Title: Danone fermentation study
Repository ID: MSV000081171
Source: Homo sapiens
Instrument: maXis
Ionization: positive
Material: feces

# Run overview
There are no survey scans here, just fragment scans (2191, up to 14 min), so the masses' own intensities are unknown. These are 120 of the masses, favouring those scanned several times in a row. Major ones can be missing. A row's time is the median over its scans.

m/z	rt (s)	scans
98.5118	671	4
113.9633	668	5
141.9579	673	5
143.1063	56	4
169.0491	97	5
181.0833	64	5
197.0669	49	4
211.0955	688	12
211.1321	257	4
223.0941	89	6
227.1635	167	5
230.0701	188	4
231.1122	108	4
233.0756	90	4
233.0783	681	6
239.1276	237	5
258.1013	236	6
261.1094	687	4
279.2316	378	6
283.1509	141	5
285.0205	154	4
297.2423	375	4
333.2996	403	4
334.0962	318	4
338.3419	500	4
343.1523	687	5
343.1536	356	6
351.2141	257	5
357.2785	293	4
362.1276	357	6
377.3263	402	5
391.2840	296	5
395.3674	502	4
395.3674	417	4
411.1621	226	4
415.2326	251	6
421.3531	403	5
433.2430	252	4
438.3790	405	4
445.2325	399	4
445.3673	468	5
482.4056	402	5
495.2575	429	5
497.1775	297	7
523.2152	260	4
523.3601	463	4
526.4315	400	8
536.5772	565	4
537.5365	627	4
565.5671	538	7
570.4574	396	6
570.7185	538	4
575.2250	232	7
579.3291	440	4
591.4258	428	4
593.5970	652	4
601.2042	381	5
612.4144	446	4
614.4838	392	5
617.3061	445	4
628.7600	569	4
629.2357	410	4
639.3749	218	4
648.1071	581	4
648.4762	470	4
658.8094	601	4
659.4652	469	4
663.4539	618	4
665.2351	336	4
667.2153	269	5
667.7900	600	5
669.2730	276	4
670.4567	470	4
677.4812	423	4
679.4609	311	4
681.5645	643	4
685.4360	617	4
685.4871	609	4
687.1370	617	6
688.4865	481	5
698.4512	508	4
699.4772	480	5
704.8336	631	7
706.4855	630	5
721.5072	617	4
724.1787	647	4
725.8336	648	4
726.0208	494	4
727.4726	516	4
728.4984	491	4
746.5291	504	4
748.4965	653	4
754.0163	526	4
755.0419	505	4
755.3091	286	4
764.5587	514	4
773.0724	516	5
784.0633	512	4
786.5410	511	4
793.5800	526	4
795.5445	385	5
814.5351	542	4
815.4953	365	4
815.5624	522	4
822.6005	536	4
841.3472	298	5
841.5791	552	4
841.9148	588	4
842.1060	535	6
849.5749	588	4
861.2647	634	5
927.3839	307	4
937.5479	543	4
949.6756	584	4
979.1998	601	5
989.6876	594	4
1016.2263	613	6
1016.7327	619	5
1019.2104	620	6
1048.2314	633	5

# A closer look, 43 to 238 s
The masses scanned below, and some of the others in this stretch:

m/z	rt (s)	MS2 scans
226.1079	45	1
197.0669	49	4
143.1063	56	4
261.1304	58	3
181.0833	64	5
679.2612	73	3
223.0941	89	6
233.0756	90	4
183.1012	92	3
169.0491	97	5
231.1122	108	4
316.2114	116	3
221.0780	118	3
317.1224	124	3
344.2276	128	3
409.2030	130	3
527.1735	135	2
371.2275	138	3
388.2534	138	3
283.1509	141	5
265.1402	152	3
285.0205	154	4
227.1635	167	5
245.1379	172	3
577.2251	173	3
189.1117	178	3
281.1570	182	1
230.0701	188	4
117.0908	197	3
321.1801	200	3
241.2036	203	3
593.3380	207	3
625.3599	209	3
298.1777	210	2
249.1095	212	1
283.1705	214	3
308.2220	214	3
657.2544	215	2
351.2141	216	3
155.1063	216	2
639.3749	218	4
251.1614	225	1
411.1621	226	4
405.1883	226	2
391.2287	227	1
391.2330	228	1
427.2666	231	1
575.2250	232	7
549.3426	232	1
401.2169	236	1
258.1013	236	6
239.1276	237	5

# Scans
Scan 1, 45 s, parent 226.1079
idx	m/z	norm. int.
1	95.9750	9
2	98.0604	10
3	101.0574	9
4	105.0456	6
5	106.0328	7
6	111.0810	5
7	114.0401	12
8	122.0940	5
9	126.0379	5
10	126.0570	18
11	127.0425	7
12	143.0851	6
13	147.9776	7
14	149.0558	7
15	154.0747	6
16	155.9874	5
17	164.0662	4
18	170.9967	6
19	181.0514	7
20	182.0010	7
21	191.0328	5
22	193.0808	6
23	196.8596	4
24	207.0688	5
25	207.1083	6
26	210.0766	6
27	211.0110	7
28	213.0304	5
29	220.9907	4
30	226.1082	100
Tentative composition C11H16NO4+. This scan alone may not settle the call.

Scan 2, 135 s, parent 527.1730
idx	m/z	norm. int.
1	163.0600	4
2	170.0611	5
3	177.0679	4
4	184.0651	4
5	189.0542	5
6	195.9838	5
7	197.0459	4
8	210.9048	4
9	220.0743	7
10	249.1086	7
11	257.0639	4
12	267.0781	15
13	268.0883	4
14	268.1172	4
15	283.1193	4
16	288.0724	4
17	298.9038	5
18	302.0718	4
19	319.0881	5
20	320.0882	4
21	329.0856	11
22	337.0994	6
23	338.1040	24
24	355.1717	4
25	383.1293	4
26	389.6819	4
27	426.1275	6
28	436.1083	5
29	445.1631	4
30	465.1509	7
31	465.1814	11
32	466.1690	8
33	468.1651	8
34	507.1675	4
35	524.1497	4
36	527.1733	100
Tentative composition C22H32NaO13+. The call may need more than this one scan.

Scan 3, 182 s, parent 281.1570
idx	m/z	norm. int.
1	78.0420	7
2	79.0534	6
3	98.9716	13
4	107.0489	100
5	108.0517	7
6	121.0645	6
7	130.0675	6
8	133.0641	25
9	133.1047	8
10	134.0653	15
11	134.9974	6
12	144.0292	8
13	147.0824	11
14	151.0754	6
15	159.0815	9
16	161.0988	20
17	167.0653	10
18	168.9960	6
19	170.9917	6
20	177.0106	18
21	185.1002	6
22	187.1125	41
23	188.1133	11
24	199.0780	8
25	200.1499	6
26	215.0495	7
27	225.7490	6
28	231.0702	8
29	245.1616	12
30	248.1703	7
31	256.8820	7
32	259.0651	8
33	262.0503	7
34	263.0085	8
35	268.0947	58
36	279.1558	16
Tentative composition C16H25O2S+.
Peak formulas, by exact mass:
- 199.0780: C10H15O2S+ loss of C6H10
- 187.1125: C13H15O+
- 185.1002: C10H17OS+ loss of C6H8O
- 161.0988: C8H17OS+ loss of C8H8O
- 151.0754: C9H11O2+ loss of C7H14S
- 133.1047: C7H17S+ loss of C9H8O2
- 133.0641: C9H9O+ loss of C7H16OS
- 121.0645: C8H9O+ loss of C8H16OS
- 107.0489: C7H7O+ loss of C9H18OS
- 79.0534: C6H7+

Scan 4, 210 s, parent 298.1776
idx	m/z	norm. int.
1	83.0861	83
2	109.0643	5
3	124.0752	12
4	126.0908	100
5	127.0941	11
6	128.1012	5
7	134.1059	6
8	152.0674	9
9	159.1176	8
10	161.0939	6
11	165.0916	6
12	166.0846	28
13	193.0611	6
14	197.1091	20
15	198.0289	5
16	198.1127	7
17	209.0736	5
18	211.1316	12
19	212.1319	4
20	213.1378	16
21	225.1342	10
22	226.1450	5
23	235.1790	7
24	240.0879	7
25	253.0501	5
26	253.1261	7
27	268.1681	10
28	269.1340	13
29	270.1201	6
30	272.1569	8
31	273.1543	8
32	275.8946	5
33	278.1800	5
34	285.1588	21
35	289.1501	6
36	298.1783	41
Tentative composition C17H25NNaO2+. This scan alone may not settle the call.
Peak formulas, by exact mass:
- 298.1783: C17H25NNaO2+ precursor
- 268.1681: C16H23NNaO+ loss of CH2O
- 166.0846: C7H13NNaO2+ loss of C10H12
- 165.0916: C10H13O2+ loss of C7H12NNa
- 161.0939: C9H14NaO+ loss of C8H11NO
- 159.1176: C12H15+ loss of C5H10NNaO2
- 152.0674: C6H11NNaO2+ loss of C11H14
- 126.0908: C7H12NO+ loss of C10H13NaO
- 124.0752: C7H10NO+ loss of C10H15NaO
- 109.0643: C7H9O+ loss of C10H16NNaO
- 83.0861: C6H11+
Candidates for C17H25NO2 [M+Na]+, with the chance of each:
- Menthyl anthranilate, CC1CCC(C(C)C)C(OC(=O)c2ccccc2N)C1, p=0.13
- none of these, p=0.87

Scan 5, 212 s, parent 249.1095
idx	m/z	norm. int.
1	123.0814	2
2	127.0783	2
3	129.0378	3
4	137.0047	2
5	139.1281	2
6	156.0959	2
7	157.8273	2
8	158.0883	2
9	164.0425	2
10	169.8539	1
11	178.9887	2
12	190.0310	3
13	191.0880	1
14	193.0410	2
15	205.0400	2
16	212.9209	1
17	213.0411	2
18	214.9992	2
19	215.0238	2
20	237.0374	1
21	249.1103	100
Tentative composition C12H18NaO4+. This scan alone may not settle the call.

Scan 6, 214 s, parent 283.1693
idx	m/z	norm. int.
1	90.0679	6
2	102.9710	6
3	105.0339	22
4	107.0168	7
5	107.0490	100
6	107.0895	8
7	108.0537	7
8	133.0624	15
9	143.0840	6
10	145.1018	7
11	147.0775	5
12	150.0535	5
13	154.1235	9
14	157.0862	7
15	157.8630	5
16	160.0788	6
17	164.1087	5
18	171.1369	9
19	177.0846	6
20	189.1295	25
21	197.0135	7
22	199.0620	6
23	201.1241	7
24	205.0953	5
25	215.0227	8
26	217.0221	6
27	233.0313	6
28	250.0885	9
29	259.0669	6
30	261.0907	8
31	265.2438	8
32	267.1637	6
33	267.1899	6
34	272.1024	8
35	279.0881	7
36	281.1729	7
C19H23O2+; most likely C19H22O2 as [M+H]+. No structure assigned.
Peak formulas, by exact mass:
- 145.1018: C11H13+ loss of C8H10O2
- 107.0490: C7H7O+ loss of C12H16O
- 105.0339: C7H5O+ loss of C12H18O

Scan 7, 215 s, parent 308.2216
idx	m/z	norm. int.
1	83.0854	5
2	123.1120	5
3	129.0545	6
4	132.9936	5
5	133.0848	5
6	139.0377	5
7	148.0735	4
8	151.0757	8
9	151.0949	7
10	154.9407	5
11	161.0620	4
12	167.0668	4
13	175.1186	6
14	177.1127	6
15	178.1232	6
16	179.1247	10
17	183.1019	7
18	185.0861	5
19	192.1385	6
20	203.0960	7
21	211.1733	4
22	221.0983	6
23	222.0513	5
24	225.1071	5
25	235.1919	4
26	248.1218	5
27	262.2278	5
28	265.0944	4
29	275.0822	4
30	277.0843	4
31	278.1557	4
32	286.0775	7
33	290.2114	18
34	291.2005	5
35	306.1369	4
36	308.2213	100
Composition C18H30NO3+; not identified further.

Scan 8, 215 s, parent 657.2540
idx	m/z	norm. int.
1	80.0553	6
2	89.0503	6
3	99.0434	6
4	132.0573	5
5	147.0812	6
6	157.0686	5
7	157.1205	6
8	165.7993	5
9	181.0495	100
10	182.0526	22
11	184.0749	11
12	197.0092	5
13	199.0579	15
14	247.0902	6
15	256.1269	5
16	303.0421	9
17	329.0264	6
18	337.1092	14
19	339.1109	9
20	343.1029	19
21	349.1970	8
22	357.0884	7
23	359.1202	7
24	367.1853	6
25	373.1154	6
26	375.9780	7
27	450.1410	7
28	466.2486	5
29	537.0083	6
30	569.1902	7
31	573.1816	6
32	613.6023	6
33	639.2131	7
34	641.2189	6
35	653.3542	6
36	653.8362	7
Tentative composition C34H41O13+.
Peak formulas, by exact mass:
- 641.2189: C33H37O13+ loss of CH4
- 343.1029: C15H19O9+
- 181.0495: C9H9O4+
- 147.0812: C10H11O+
- 99.0434: C5H7O2+

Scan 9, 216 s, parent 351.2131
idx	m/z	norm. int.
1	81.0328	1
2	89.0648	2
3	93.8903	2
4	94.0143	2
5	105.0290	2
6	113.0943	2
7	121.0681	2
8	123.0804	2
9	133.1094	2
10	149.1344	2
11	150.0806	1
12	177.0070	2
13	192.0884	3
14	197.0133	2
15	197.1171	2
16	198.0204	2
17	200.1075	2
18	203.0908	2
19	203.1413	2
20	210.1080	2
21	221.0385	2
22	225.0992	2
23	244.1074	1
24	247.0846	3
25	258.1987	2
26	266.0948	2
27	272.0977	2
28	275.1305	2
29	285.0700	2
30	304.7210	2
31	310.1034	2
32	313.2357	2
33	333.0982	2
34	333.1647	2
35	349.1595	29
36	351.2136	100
Tentative composition C18H32NaO5+. This scan alone may not settle the call.

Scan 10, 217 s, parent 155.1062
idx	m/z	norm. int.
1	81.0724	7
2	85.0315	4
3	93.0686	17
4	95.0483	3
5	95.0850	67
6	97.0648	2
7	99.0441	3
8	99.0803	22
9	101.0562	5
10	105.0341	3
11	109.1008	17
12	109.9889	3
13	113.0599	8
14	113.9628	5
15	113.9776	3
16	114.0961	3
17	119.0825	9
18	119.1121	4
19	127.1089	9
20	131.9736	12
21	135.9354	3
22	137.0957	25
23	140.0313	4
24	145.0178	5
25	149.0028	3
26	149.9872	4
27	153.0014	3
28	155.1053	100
C9H15O2+; most likely C9H14O2 as [M+H]+. No structure assigned. Likely class: Lactones. This scan alone may not settle the call.
Peak formulas, by exact mass:
- 155.1053: C9H15O2+ precursor
- 137.0957: C9H13O+ loss of H2O
- 113.0599: C6H9O2+ loss of C3H6
- 109.1008: C8H13+ loss of CH2O2
- 99.0803: C6H11O+ loss of C3H4O
- 99.0441: C5H7O2+ loss of C4H8
- 95.0850: C7H11+ loss of C2H4O2
- 95.0483: C6H7O+ loss of C3H8O
Candidates for C9H14O2 [M+H]+, with the chance of each:
- 5-pent-1-enyloxolan-2-one, CCCC=CC1CCC(=O)O1, p=0.14
- 5-(3-methylbut-1-enyl)oxolan-2-one, CC(C)C=CC1CCC(=O)O1, p=0.03
- none of these, p=0.83

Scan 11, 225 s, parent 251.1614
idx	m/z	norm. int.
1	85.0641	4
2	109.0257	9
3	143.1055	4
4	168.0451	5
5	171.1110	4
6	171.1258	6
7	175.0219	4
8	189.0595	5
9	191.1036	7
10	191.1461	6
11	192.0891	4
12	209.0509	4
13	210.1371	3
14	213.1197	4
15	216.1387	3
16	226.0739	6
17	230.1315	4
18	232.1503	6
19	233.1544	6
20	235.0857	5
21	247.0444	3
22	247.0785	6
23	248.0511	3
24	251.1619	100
Tentative composition C13H24NaO3+. This scan alone may not settle the call.

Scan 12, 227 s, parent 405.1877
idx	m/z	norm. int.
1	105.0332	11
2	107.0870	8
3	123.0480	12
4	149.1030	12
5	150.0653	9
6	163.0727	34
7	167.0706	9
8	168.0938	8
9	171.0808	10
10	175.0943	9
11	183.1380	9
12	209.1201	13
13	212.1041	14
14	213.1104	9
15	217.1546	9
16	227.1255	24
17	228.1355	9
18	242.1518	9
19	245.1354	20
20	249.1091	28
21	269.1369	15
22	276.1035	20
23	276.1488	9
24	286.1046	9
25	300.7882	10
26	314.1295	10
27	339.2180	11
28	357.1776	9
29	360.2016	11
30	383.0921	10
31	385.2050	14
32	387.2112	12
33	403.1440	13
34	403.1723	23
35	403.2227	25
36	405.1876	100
Tentative composition C20H30NaO7+.

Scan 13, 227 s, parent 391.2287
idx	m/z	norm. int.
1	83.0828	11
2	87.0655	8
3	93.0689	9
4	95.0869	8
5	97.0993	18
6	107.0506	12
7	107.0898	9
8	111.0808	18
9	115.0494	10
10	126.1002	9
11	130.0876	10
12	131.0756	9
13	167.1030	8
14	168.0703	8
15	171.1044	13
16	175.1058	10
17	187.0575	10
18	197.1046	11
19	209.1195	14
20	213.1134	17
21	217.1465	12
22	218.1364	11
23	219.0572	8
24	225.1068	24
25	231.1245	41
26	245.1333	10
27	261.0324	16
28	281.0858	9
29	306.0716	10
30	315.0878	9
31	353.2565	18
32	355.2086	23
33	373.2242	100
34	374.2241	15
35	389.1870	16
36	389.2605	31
Tentative composition C20H33F2O5+.

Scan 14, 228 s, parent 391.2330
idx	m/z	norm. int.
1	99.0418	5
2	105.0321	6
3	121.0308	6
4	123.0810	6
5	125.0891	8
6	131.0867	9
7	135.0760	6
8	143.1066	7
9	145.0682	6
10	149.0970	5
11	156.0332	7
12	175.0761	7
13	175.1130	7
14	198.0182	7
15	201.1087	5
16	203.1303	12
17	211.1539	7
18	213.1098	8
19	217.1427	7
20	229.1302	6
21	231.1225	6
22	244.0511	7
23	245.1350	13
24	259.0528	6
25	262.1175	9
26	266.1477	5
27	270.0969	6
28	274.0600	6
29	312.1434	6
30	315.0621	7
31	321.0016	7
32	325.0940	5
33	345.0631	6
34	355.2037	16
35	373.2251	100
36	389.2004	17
C20H31N4O4+; most likely C20H30N4O4 as [M+H]+. No structure assigned. This scan alone may not settle the call.
Peak formulas, by exact mass:
- 373.2251: C20H29N4O3+ loss of H2O
- 262.1175: C13H16N3O3+ loss of C7H15NO
- 231.1225: C12H15N4O+ loss of C8H16O3
- 229.1302: C9H17N4O3+ loss of C11H14O
- 217.1427: C11H21O4+ loss of C9H10N4
- 211.1539: C10H19N4O+ loss of C10H12O3
- 203.1303: C13H17NO+•
- 175.0761: C11H11O2+
- 143.1066: C8H15O2+
- 135.0760: C4H11N2O3+
- 123.0810: C8H11O+

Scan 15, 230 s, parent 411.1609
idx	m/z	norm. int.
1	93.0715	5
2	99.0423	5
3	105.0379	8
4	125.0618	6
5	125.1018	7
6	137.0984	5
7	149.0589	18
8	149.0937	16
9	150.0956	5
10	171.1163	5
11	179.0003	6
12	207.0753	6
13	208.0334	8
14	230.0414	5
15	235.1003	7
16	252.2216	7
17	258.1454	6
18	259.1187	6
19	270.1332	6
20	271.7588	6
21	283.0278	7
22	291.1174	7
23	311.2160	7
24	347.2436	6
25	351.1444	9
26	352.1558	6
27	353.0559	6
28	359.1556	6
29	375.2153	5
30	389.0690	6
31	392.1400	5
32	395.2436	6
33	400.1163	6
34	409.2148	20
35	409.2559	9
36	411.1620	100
Tentative composition C18H28NaO9+. This scan alone may not settle the call.

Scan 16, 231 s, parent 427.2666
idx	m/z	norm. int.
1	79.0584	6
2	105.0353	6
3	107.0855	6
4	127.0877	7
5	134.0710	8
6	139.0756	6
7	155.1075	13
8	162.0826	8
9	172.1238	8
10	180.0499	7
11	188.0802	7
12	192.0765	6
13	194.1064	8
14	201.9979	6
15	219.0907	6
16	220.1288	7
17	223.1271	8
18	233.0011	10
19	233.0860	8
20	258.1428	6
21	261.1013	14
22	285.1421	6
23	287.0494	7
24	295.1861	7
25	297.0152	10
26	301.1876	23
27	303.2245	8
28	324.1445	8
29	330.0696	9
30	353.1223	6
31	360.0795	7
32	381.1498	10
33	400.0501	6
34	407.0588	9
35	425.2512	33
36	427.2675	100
Fragments with one fitting formula: 134.0710 C7H8N3+, 107.0855 C8H11+.

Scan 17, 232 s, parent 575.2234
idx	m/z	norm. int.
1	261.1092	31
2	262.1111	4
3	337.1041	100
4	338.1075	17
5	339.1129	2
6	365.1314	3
Tentative composition C31H36NaO9+.
Peak formulas, by exact mass:
- 337.1041: C18H18NaO5+
- 261.1092: C13H18NaO4+

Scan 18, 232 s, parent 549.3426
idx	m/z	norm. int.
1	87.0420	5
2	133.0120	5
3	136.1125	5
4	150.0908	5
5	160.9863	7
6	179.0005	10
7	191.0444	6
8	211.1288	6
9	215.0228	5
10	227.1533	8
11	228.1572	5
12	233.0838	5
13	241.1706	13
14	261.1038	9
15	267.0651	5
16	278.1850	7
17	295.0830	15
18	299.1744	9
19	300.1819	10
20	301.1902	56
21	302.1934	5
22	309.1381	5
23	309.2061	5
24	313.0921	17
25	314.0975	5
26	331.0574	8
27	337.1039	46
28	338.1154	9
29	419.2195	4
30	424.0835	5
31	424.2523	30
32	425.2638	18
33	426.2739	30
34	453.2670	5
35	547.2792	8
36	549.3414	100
C32H45N4O4+; most likely C32H44N4O4 as [M+H]+. No structure assigned. Likely class: Tetrapyrroles and derivatives. This scan alone may not settle the call.
Peak formulas, by exact mass:
- 549.3414: C32H45N4O4+ precursor
- 426.2739: C25H36N3O3+ loss of C7H9NO
- 424.2523: C29H32N2O+•
- 337.1039: C18H15N3O4+•
- 313.0921: C15H13N4O4+
- 301.1902: C18H25N2O2+
- 300.1819: C18H24N2O2+•
- 299.1744: C18H23N2O2+
- 295.0830: C15H11N4O3+
- 278.1850: C15H24N3O2+
- 241.1706: C16H21N2+
- 227.1533: C15H19N2+
- 191.0444: C9H7N2O3+
- 150.0908: C9H12NO+
- 136.1125: C9H14N+

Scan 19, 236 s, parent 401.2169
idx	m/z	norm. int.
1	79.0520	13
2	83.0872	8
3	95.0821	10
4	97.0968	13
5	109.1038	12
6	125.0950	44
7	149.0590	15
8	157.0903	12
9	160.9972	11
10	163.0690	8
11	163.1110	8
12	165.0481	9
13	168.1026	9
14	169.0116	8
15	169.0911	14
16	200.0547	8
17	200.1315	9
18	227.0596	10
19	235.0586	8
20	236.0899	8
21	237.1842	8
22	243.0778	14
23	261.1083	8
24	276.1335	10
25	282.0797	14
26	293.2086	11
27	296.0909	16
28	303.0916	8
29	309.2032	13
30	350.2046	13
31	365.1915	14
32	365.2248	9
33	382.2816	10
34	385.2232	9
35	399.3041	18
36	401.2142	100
Tentative composition C20H33O8+. This scan alone may not settle the call.

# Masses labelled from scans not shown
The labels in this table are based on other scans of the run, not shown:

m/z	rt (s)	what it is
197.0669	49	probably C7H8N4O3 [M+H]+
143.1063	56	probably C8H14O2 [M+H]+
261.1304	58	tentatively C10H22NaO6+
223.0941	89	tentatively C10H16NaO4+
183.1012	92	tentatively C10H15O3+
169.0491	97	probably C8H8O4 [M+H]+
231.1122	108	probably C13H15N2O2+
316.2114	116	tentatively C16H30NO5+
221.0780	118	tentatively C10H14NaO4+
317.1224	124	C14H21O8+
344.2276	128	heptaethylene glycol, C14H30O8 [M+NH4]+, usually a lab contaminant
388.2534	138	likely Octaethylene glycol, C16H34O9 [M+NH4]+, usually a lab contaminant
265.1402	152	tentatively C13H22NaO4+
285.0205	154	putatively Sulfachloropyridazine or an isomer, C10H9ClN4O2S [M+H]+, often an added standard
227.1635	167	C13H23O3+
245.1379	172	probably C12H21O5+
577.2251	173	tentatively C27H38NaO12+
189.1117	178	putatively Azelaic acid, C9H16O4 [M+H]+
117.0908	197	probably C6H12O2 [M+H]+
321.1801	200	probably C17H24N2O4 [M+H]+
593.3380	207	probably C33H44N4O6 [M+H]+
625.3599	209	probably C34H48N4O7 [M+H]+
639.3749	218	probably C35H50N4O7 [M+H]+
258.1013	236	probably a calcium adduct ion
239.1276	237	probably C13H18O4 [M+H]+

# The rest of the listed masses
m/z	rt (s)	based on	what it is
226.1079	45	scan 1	tentatively C11H16NO4+
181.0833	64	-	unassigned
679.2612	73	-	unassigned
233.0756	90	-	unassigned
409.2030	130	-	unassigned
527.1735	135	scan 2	tentatively C22H32NaO13+
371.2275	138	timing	probably [M+H]+ of the molecule that gives 388.2534 (likely Octaethylene glycol), usually a lab contaminant
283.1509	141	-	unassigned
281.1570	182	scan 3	tentatively C16H25O2S+
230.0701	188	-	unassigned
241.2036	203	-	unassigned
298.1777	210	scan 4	tentatively C17H25NNaO2+
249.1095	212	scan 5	tentatively C12H18NaO4+
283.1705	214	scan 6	probably C19H22O2 [M+H]+
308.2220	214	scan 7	probably C18H30NO3+
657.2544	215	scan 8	tentatively C34H41O13+
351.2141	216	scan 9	tentatively C18H32NaO5+
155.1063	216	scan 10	probably C9H14O2 [M+H]+
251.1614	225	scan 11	tentatively C13H24NaO3+
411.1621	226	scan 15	tentatively C18H28NaO9+
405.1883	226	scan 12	tentatively C20H30NaO7+
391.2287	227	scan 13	tentatively C20H33F2O5+
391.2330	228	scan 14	probably C20H30N4O4 [M+H]+
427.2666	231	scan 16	unassigned
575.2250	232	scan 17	tentatively C31H36NaO9+
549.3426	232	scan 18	probably C32H44N4O4 [M+H]+
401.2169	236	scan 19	tentatively C20H33O8+

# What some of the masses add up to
- At 138 s, 2 masses probably come from one molecule, likely Octaethylene glycol (C16H34O9), usually a lab contaminant: 388.2534 [M+NH4]+ and 371.2275 [M+H]+.